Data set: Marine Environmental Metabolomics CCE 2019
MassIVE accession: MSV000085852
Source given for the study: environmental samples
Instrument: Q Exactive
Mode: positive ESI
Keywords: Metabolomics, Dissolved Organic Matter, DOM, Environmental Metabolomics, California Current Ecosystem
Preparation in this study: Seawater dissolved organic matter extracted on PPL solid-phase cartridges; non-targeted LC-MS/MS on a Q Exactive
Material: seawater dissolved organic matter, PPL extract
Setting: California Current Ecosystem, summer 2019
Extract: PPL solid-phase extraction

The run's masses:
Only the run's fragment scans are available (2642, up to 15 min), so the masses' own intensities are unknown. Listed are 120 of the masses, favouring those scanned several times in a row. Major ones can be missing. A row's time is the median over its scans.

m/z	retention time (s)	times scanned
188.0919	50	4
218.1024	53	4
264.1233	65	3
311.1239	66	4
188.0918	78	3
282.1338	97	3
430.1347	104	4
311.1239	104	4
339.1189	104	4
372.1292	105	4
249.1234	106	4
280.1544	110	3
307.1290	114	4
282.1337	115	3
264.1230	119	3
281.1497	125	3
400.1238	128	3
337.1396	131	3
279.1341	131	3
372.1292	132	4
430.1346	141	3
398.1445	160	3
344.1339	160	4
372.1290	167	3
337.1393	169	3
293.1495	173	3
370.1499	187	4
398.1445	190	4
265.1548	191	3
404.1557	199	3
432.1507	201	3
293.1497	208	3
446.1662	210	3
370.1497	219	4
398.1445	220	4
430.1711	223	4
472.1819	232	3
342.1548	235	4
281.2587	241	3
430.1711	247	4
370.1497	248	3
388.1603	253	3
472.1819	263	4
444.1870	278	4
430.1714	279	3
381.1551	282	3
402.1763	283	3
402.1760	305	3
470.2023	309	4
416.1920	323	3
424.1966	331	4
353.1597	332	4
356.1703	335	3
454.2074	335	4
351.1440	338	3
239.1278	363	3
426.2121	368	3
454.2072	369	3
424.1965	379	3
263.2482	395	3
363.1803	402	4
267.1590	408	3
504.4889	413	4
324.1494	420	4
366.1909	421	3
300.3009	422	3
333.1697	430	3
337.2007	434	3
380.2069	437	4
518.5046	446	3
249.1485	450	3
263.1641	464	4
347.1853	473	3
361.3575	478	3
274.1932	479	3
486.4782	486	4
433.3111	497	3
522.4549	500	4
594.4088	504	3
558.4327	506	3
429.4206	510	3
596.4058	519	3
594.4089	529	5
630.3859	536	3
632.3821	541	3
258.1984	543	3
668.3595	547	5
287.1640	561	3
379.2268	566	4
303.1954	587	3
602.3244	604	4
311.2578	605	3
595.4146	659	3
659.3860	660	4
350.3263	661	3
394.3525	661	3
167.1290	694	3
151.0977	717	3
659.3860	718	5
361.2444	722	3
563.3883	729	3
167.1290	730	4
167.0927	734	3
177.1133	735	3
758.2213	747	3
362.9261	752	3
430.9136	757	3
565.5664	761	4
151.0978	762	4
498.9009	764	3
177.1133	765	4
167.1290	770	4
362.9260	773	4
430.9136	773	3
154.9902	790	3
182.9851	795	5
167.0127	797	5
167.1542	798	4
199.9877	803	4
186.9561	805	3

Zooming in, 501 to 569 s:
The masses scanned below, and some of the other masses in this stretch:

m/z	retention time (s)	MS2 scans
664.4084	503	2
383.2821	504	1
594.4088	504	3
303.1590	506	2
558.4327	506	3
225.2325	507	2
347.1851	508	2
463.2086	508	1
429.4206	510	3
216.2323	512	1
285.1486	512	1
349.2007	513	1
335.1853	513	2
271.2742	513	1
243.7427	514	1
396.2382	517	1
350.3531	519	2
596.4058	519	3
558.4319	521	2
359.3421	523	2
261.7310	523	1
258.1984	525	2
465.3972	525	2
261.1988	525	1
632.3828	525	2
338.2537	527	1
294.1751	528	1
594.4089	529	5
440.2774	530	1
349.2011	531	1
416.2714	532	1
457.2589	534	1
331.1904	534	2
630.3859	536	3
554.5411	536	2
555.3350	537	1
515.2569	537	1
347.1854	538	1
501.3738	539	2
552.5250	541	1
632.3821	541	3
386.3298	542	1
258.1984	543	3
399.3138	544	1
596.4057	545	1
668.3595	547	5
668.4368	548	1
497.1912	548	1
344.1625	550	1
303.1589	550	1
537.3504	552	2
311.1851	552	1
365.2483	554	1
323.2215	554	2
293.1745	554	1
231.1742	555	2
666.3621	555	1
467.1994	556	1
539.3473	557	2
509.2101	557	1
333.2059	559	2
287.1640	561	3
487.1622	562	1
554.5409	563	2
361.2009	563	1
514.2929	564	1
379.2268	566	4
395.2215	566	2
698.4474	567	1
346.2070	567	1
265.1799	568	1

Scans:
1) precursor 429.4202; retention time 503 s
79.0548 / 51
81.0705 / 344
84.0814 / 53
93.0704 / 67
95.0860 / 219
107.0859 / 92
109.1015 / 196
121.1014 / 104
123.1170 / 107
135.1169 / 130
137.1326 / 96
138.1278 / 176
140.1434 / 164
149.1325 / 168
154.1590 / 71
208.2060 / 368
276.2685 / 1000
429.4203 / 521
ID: [M+H]+ of C29H52N2; a weak lead is CC(C)=CCNCCCCN(CC=C(C)C)CC1C(C)=CCC2C(C)(C)CCCC12C or something close to it. Estimated probability 0.51.
Peaks:
- 429.4203 = precursor
- 276.2685 = C19H34N+ (C10H19N lost)
- 208.2060 = C14H26N+
- 154.1590 = C10H20N+
- 149.1325 = C11H17+
- 140.1434 = C9H18N+
- 138.1278 = C9H16N+
- 137.1326 = C10H17+
- 135.1169 = C10H15+
- 123.1170 = C9H15+
- 109.1015 = C8H13+
- 107.0859 = C8H11+
- 95.0860 = C7H11+
- 93.0704 = C7H9+
- 84.0814 = C5H10N+
- 81.0705 = C6H9+
- 79.0548 = C6H7+
Ranked candidates for C29H52N2 [M+H]+:
- CC(C)=CCNCCCCN(CC=C(C)C)CC1C(C)=CCC2C(C)(C)CCCC12C (0.19)
- CC(C)=CCCC(C)=CCCC(C)=CCNCCCCNCC=C(C)CCC=C(C)C (in silico) (0.10)
- not listed (0.71)

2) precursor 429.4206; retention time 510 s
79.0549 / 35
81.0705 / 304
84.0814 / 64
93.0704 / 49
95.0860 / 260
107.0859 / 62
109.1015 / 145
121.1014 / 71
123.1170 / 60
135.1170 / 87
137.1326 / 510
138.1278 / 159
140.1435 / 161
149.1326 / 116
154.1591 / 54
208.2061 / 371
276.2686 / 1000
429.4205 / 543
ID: [M+H]+ of C29H52N2; a weak lead is CC(C)=CCNCCCCN(CC=C(C)C)CC1C(C)=CCC2C(C)(C)CCCC12C or something close to it. Estimated probability 0.51.
Peaks:
- 429.4205 = precursor
- 276.2686 = C19H34N+ (C10H19N lost)
- 208.2061 = C14H26N+
- 154.1591 = C10H20N+
- 149.1326 = C11H17+
- 140.1435 = C9H18N+
- 138.1278 = C9H16N+
- 137.1326 = C10H17+
- 135.1170 = C10H15+
- 123.1170 = C9H15+
- 109.1015 = C8H13+
- 107.0859 = C8H11+
- 95.0860 = C7H11+
- 93.0704 = C7H9+
- 84.0814 = C5H10N+
- 81.0705 = C6H9+
Ranked candidates for C29H52N2 [M+H]+:
- CC(C)=CCNCCCCN(CC=C(C)C)CC1C(C)=CCC2C(C)(C)CCCC12C (0.19)
- CC(C)=CCCC(C)=CCCC(C)=CCNCCCCNCC=C(C)CCC=C(C)C (in silico) (0.10)
- not listed (0.71)

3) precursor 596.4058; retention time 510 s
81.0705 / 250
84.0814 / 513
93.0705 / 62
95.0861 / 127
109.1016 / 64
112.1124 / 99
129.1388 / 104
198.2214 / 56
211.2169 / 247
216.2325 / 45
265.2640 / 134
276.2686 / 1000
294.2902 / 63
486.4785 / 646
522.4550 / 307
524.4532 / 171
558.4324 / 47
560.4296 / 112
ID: Losses from the precursor: HCl to 560.4296. Small ions: 129.1388 C7H17N2+, 112.1124 C7H14N+, 109.1016 C8H13+, 95.0861 C7H11+, 93.0705 C7H9+, 84.0814 C5H10N+, 81.0705 C6H9+. Commonly read as 84.0814 (lysine or pipecolate immonium), though other structures fit. No confident formula. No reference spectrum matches.

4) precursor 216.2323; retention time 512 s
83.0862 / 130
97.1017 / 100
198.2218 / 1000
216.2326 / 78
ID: A weak lead: SPB 13:0;O, C13H29NO, [M+H]+. Estimated probability 0.59.
Peaks:
- 216.2326 = precursor
- 198.2218 = C13H28N+ (H2O lost)
- 97.1017 = C7H13+
- 83.0862 = C6H11+

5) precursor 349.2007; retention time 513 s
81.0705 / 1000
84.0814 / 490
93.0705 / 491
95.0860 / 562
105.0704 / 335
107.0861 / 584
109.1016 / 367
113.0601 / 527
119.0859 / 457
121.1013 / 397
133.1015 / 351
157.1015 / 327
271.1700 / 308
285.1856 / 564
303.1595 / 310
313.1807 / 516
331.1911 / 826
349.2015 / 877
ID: Losses from the precursor: H2O to 331.1911, 2 H2O to 313.1807, C2H6O to 303.1595, CH2O2 + H2O to 285.1856. Small ions: 157.1015 C12H13+, 119.0859 C9H11+, 113.0601 C6H9O2+, 109.1016 C8H13+, 107.0861 C8H11+, 105.0704 C8H9+, 95.0860 C7H11+, 93.0705 C7H9+, 84.0814 C5H10N+, 81.0705 C6H9+. Commonly read as 84.0814 (lysine or pipecolate immonium), though other structures fit. No confident formula. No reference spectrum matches.

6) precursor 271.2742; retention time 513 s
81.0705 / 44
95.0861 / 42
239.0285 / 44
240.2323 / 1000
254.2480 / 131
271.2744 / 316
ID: [M+H]+ of C16H34N2O; a weak lead is N-[3-(methylamino)propyl]dodecanamide, CCCCCCCCCCCC(=O)NCCCNC or something close to it. Estimated probability 0.67.
Peaks:
- 271.2744 = precursor
- 254.2480 = C16H32NO+ (NH3 lost)
- 240.2323 = C15H30NO+ (CH5N lost)
- 95.0861 = C7H11+
- 81.0705 = C6H9+

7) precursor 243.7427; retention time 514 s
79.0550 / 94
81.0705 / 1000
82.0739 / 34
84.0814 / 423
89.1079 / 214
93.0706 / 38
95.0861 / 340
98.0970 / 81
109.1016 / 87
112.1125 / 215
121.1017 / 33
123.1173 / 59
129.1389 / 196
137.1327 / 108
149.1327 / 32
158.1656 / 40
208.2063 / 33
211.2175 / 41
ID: No confident formula. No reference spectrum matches.

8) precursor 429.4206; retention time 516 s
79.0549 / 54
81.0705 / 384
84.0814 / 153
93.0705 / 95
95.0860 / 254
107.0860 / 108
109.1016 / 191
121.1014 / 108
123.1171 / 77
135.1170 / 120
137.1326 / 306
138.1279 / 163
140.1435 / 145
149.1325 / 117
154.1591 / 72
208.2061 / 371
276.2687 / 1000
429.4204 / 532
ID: [M+H]+ of C29H52N2; a weak lead is CC(C)=CCNCCCCN(CC=C(C)C)CC1C(C)=CCC2C(C)(C)CCCC12C or something close to it. Estimated probability 0.51.
Peaks:
- 429.4204 = precursor
- 276.2687 = C19H34N+ (C10H19N lost)
- 208.2061 = C14H26N+
- 154.1591 = C10H20N+
- 149.1325 = C11H17+
- 140.1435 = C9H18N+
- 138.1279 = C9H16N+
- 137.1326 = C10H17+
- 135.1170 = C10H15+
- 123.1171 = C9H15+
- 109.1016 = C8H13+
- 107.0860 = C8H11+
- 95.0860 = C7H11+
- 93.0705 = C7H9+
- 84.0814 = C5H10N+
- 81.0705 = C6H9+
- 79.0549 = C6H7+
Ranked candidates for C29H52N2 [M+H]+:
- CC(C)=CCNCCCCN(CC=C(C)C)CC1C(C)=CCC2C(C)(C)CCCC12C (0.19)
- CC(C)=CCCC(C)=CCCC(C)=CCNCCCCNCC=C(C)CCC=C(C)C (in silico) (0.10)
- not listed (0.71)

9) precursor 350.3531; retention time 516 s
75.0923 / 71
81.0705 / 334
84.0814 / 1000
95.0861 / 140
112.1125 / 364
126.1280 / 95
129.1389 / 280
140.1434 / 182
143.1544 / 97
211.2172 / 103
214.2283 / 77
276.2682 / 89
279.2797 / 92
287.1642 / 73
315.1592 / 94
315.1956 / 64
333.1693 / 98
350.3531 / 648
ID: [M+H]+ of C22H43N3; a weak lead is CC(C)=CCCC(C)=CCCC(C)=CCNCCCNCCCCN or something close to it. Estimated probability 0.50.
Peaks:
- 350.3531 = precursor
- 279.2797 = C18H35N2+ (C4H9N lost)
- 214.2283 = C12H28N3+ (C10H16 lost)
- 211.2172 = C13H27N2+ (C9H17N lost)
- 143.1544 = C8H19N2+
- 140.1434 = C9H18N+
- 129.1389 = C7H17N2+
- 126.1280 = C8H16N+
- 112.1125 = C7H14N+
- 95.0861 = C7H11+
- 84.0814 = C5H10N+
- 81.0705 = C6H9+
- 75.0923 = C3H11N2+

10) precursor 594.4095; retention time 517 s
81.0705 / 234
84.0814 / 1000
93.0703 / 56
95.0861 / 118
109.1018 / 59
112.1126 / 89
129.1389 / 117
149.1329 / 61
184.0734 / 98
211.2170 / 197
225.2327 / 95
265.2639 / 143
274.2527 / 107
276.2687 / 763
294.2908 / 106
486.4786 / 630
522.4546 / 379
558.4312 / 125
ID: Small ions: 149.1329 C11H17+, 129.1389 C7H17N2+, 112.1126 C7H14N+, 109.1018 C8H13+, 95.0861 C7H11+, 93.0703 C7H9+, 84.0814 C5H10N+, 81.0705 C6H9+. Commonly read as 84.0814 (lysine or pipecolate immonium), though other structures fit. No confident formula. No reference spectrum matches.

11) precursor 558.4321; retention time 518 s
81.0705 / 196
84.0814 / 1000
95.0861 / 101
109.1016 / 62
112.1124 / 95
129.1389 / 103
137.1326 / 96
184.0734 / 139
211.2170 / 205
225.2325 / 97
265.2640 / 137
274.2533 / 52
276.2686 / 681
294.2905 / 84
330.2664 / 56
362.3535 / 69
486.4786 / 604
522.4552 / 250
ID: Small ions: 137.1326 C10H17+, 129.1389 C7H17N2+, 112.1124 C7H14N+, 109.1016 C8H13+, 95.0861 C7H11+, 84.0814 C5H10N+, 81.0705 C6H9+. Commonly read as 84.0814 (lysine or pipecolate immonium), though other structures fit. No confident formula. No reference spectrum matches.

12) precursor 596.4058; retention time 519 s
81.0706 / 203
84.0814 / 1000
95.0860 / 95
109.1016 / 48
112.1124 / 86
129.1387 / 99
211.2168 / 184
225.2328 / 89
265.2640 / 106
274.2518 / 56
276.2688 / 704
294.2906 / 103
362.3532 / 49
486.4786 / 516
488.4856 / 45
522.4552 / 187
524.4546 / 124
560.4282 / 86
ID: Small ions: 129.1387 C7H17N2+, 112.1124 C7H14N+, 95.0860 C7H11+, 84.0814 C5H10N+, 81.0706 C6H9+. Commonly read as 84.0814 (lysine or pipecolate immonium), though other structures fit. No confident formula. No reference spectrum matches.

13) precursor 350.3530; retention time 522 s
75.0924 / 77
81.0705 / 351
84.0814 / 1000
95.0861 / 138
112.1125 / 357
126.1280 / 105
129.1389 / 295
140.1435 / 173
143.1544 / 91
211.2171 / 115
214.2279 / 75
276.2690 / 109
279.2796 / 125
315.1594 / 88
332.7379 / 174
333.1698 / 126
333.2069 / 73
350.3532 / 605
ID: [M+H]+ of C22H43N3; a weak lead is CC(C)=CCCC(C)=CCCC(C)=CCNCCCNCCCCN or something close to it. Estimated probability 0.50.
Peaks:
- 350.3532 = precursor
- 279.2796 = C18H35N2+ (C4H9N lost)
- 276.2690 = C19H34N+ (C3H10N2 lost)
- 214.2279 = C12H28N3+ (C10H16 lost)
- 211.2171 = C13H27N2+ (C9H17N lost)
- 143.1544 = C8H19N2+
- 140.1435 = C9H18N+
- 129.1389 = C7H17N2+
- 126.1280 = C8H16N+
- 112.1125 = C7H14N+
- 95.0861 = C7H11+
- 84.0814 = C5H10N+
- 81.0705 = C6H9+
- 75.0924 = C3H11N2+

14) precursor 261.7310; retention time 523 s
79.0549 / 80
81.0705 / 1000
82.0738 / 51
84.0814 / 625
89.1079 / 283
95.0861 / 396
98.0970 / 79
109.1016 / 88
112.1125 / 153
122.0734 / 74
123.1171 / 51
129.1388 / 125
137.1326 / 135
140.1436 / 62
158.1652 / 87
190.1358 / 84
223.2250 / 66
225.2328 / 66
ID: No confident formula. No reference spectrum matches.

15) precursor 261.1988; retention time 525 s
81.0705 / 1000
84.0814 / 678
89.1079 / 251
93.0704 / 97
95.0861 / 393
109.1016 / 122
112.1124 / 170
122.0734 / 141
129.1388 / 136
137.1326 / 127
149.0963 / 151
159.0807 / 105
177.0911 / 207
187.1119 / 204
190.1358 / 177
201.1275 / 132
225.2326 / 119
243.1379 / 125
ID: Small ions: 129.1388 C7H17N2+, 112.1124 C7H14N+, 89.1079 C4H13N2+, 84.0814 C5H10N+, 81.0705 C6H9+. Commonly read as 84.0814 (lysine or pipecolate immonium), though other structures fit. No confident formula. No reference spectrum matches.

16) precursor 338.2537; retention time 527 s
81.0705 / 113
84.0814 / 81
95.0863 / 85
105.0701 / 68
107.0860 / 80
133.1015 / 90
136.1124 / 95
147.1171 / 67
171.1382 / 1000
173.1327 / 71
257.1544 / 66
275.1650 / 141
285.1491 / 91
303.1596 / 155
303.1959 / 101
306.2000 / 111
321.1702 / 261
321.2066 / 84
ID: Ion formula probably C16H36NO6+. Estimated probability 0.56.
Peaks:
- 173.1327 = C13H17+
- 171.1382 = C10H19O2+
- 147.1171 = C11H15+
- 107.0860 = C8H11+
- 105.0701 = C8H9+
- 95.0863 = C7H11+
- 81.0705 = C6H9+

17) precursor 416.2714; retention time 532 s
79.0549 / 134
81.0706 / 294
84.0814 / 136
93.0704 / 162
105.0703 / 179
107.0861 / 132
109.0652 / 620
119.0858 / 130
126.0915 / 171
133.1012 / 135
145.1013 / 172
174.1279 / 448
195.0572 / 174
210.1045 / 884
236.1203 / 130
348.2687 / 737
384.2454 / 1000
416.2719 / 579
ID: Ion formula probably C26H39ClNO+. Estimated probability 0.74.
Peaks:
- 416.2719 = precursor
- 384.2454 = C25H35ClN+ (CH4O lost)
- 348.2687 = C25H34N+
- 236.1203 = C14H19ClN+ (C12H20O lost)
- 210.1045 = C12H17ClN+
- 195.0572 = C11H12ClO+
- 174.1279 = C12H16N+
- 145.1013 = C11H13+
- 126.0915 = C7H12NO+
- 119.0858 = C9H11+
- 109.0652 = C7H9O+
- 107.0861 = C8H11+
- 105.0703 = C8H9+
- 93.0704 = C7H9+
- 84.0814 = C5H10N+
- 81.0706 = C6H9+
- 79.0549 = C6H7+

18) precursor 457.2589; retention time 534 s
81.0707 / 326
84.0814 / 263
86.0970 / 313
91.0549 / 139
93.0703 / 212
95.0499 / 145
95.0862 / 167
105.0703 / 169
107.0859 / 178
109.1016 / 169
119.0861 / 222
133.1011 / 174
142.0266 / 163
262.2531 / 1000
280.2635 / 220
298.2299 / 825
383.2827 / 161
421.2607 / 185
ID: Small ions: 119.0861 C9H11+, 109.1016 C8H13+, 107.0859 C8H11+, 105.0703 C8H9+, 95.0862 C7H11+, 95.0499 C6H7O+, 93.0703 C7H9+, 91.0549 C7H7+, 86.0970 C5H12N+, 84.0814 C5H10N+. Commonly read as 86.0970 (leucine or isoleucine immonium), 84.0814 (lysine or pipecolate immonium), though other structures fit. No confident formula. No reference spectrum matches.

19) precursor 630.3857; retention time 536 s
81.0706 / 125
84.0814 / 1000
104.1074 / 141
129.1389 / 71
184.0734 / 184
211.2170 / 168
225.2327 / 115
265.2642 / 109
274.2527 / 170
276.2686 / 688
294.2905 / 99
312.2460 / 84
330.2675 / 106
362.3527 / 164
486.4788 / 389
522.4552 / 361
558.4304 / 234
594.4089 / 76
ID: Small ions: 129.1389 C7H17N2+, 104.1074 C5H14NO+, 84.0814 C5H10N+, 81.0706 C6H9+. Commonly read as 84.0814 (lysine or pipecolate immonium), though other structures fit. No confident formula. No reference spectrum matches.

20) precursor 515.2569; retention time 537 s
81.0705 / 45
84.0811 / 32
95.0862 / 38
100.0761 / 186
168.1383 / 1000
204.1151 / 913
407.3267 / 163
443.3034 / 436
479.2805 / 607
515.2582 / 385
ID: Losses from the precursor: HCl to 479.2805. Small ions: 168.1383 C10H18NO+, 100.0761 C5H10NO+. Formula candidates: C31H36ClN4O+, score 0.12. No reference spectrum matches.

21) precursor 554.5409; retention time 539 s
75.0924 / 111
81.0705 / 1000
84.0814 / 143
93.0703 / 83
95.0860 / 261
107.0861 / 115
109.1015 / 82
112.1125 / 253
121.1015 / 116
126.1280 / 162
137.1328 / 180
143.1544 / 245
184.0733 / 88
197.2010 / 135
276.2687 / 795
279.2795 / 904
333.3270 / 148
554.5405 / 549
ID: Ion formula probably C37H68N3+. Estimated probability 0.57.
Peaks:
- 554.5405 = precursor
- 333.3270 = C22H41N2+
- 279.2795 = C18H35N2+
- 276.2687 = C19H34N+
- 197.2010 = C12H25N2+
- 143.1544 = C8H19N2+
- 137.1328 = C10H17+
- 126.1280 = C8H16N+
- 112.1125 = C7H14N+
- 109.1015 = C8H13+
- 107.0861 = C8H11+
- 95.0860 = C7H11+
- 93.0703 = C7H9+
- 84.0814 = C5H10N+
- 81.0705 = C6H9+
- 75.0924 = C3H11N2+

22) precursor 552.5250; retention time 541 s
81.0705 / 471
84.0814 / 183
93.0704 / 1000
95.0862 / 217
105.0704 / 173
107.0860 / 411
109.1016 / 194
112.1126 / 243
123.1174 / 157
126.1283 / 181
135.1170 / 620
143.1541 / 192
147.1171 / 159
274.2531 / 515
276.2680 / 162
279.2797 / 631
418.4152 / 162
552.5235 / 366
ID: Formula candidates: C37H66N3+, score 0.54. Under C37H66N3+: fragments: 279.2797 C18H35N2+, 274.2531 C19H32N+, 147.1171 C11H15+, 143.1541 C8H19N2+, 135.1170 C10H15+, 126.1283 C8H16N+, 123.1174 C9H15+, 112.1126 C7H14N+, 109.1016 C8H13+, 107.0860 C8H11+, 105.0704 C8H9+, 95.0862 C7H11+, 93.0704 C7H9+, 84.0814 C5H10N+, 81.0705 C6H9+. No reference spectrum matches.

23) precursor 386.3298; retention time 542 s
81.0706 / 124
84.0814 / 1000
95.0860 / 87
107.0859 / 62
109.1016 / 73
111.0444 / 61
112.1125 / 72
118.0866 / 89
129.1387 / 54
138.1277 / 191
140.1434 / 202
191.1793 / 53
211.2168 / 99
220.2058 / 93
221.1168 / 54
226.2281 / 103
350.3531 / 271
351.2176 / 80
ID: Losses from the precursor: HCl to 350.3531. Small ions: 140.1434 C9H18N+, 138.1277 C9H16N+, 129.1387 C7H17N2+, 118.0866 C5H12NO2+, 112.1125 C7H14N+, 111.0444 C6H7O2+, 109.1016 C8H13+, 107.0859 C8H11+, 95.0860 C7H11+, 84.0814 C5H10N+, 81.0706 C6H9+. Commonly read as 84.0814 (lysine or pipecolate immonium), though other structures fit. No confident formula. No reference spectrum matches.

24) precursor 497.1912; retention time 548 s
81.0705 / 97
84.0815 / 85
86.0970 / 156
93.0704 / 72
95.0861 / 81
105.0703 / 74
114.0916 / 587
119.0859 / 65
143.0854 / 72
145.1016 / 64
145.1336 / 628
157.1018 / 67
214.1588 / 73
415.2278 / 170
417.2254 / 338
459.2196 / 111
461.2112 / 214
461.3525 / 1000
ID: Losses from the precursor: HPO3 to 417.2254. Small ions: 157.1018 C12H13+, 145.1336 C7H17N2O+, 145.1016 C11H13+, 143.0854 C11H11+, 119.0859 C9H11+, 114.0916 C6H12NO+, 105.0703 C8H9+, 95.0861 C7H11+, 93.0704 C7H9+, 86.0970 C5H12N+, 84.0815 C5H10N+, 81.0705 C6H9+. No confident formula. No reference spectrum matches.

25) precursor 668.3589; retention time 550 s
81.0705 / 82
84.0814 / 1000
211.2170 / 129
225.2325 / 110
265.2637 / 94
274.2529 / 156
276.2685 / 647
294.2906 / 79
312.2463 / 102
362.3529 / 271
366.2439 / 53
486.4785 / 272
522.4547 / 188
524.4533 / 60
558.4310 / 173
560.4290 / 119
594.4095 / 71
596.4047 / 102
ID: Small ions: 84.0814 C5H10N+, 81.0705 C6H9+. Commonly read as 84.0814 (lysine or pipecolate immonium), though other structures fit. No confident formula. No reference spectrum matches.

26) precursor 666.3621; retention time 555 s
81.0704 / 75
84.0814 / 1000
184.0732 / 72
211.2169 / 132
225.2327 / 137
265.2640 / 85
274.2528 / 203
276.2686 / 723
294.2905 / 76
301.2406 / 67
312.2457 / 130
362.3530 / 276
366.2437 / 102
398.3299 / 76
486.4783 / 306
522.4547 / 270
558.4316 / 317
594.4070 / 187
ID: Small ions: 84.0814 C5H10N+, 81.0704 C6H9+. Commonly read as 84.0814 (lysine or pipecolate immonium), though other structures fit. No confident formula. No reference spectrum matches.

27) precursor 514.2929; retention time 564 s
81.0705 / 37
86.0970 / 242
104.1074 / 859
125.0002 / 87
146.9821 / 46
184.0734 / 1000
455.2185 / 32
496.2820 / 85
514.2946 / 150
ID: Likely the lipid LPC 18:5 (C26H44NO7P, [M+H]+). Estimated probability 0.73.
Peaks:
- 514.2946 = precursor
- 496.2820 = C26H43NO6P+ (H2O lost)
- 184.0734 = C5H15NO4P+
- 125.0002 = C2H6O4P+
- 104.1074 = C5H14NO+
- 86.0970 = C5H12N+

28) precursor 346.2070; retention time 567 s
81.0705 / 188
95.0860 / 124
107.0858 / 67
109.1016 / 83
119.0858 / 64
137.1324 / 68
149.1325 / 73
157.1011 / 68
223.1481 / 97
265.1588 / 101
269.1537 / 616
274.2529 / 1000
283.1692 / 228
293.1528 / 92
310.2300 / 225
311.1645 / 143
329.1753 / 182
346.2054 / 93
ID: Small ions: 137.1324 C10H17+, 119.0858 C9H11+, 109.1016 C8H13+, 107.0858 C8H11+, 95.0860 C7H11+, 81.0705 C6H9+. No confident formula. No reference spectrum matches.

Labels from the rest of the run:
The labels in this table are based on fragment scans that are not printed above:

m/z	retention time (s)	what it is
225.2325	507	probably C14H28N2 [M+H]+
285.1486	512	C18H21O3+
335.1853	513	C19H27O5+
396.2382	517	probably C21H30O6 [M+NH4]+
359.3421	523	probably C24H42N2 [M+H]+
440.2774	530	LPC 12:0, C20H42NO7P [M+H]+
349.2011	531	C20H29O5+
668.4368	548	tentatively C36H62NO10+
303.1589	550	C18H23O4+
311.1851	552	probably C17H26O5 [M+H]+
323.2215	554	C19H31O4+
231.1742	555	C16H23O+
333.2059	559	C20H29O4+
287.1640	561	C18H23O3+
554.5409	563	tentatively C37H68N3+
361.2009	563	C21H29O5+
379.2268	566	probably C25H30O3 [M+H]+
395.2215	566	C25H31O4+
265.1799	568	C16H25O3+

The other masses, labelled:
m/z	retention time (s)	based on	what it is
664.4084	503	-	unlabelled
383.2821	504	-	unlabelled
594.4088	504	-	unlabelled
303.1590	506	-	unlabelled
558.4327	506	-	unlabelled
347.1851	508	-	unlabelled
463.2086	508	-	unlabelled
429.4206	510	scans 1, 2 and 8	tentatively CC(C)=CCNCCCCN(CC=C(C)C)CC1C(C)=CCC2C(C)(C)CCCC12C or an isomer, C29H52N2 [M+H]+
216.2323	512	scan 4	tentatively SPB 13:0;O, C13H29NO [M+H]+
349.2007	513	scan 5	unlabelled
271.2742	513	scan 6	tentatively N-[3-(methylamino)propyl]dodecanamide or an isomer, C16H34N2O [M+H]+, usually a lab contaminant
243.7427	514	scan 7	unlabelled
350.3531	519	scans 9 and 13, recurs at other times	tentatively CC(C)=CCCC(C)=CCCC(C)=CCNCCCNCCCCN or an isomer, C22H43N3 [M+H]+ (perhaps background, or a peak's tail)
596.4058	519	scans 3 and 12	unlabelled
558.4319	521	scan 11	unlabelled
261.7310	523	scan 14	unlabelled
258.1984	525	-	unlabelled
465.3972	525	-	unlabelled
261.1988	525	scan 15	unlabelled
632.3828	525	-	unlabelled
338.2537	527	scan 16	tentatively C16H36NO6+
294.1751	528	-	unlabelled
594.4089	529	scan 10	unlabelled
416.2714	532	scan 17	tentatively C26H39ClNO+
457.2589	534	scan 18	unlabelled
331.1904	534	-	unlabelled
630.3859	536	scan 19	unlabelled
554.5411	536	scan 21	tentatively C37H68N3+
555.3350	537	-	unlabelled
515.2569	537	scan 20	unlabelled
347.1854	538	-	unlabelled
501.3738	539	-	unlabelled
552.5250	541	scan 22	unlabelled
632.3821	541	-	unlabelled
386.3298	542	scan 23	unlabelled
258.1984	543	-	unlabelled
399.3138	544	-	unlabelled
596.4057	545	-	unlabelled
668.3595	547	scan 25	unlabelled
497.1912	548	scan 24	unlabelled
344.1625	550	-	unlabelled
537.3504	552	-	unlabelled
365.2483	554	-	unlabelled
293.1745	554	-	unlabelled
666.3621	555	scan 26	unlabelled
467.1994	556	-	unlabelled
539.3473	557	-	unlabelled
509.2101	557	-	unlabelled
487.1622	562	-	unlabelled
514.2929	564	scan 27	likely LPC 18:5, C26H44NO7P [M+H]+
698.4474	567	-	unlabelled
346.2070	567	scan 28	unlabelled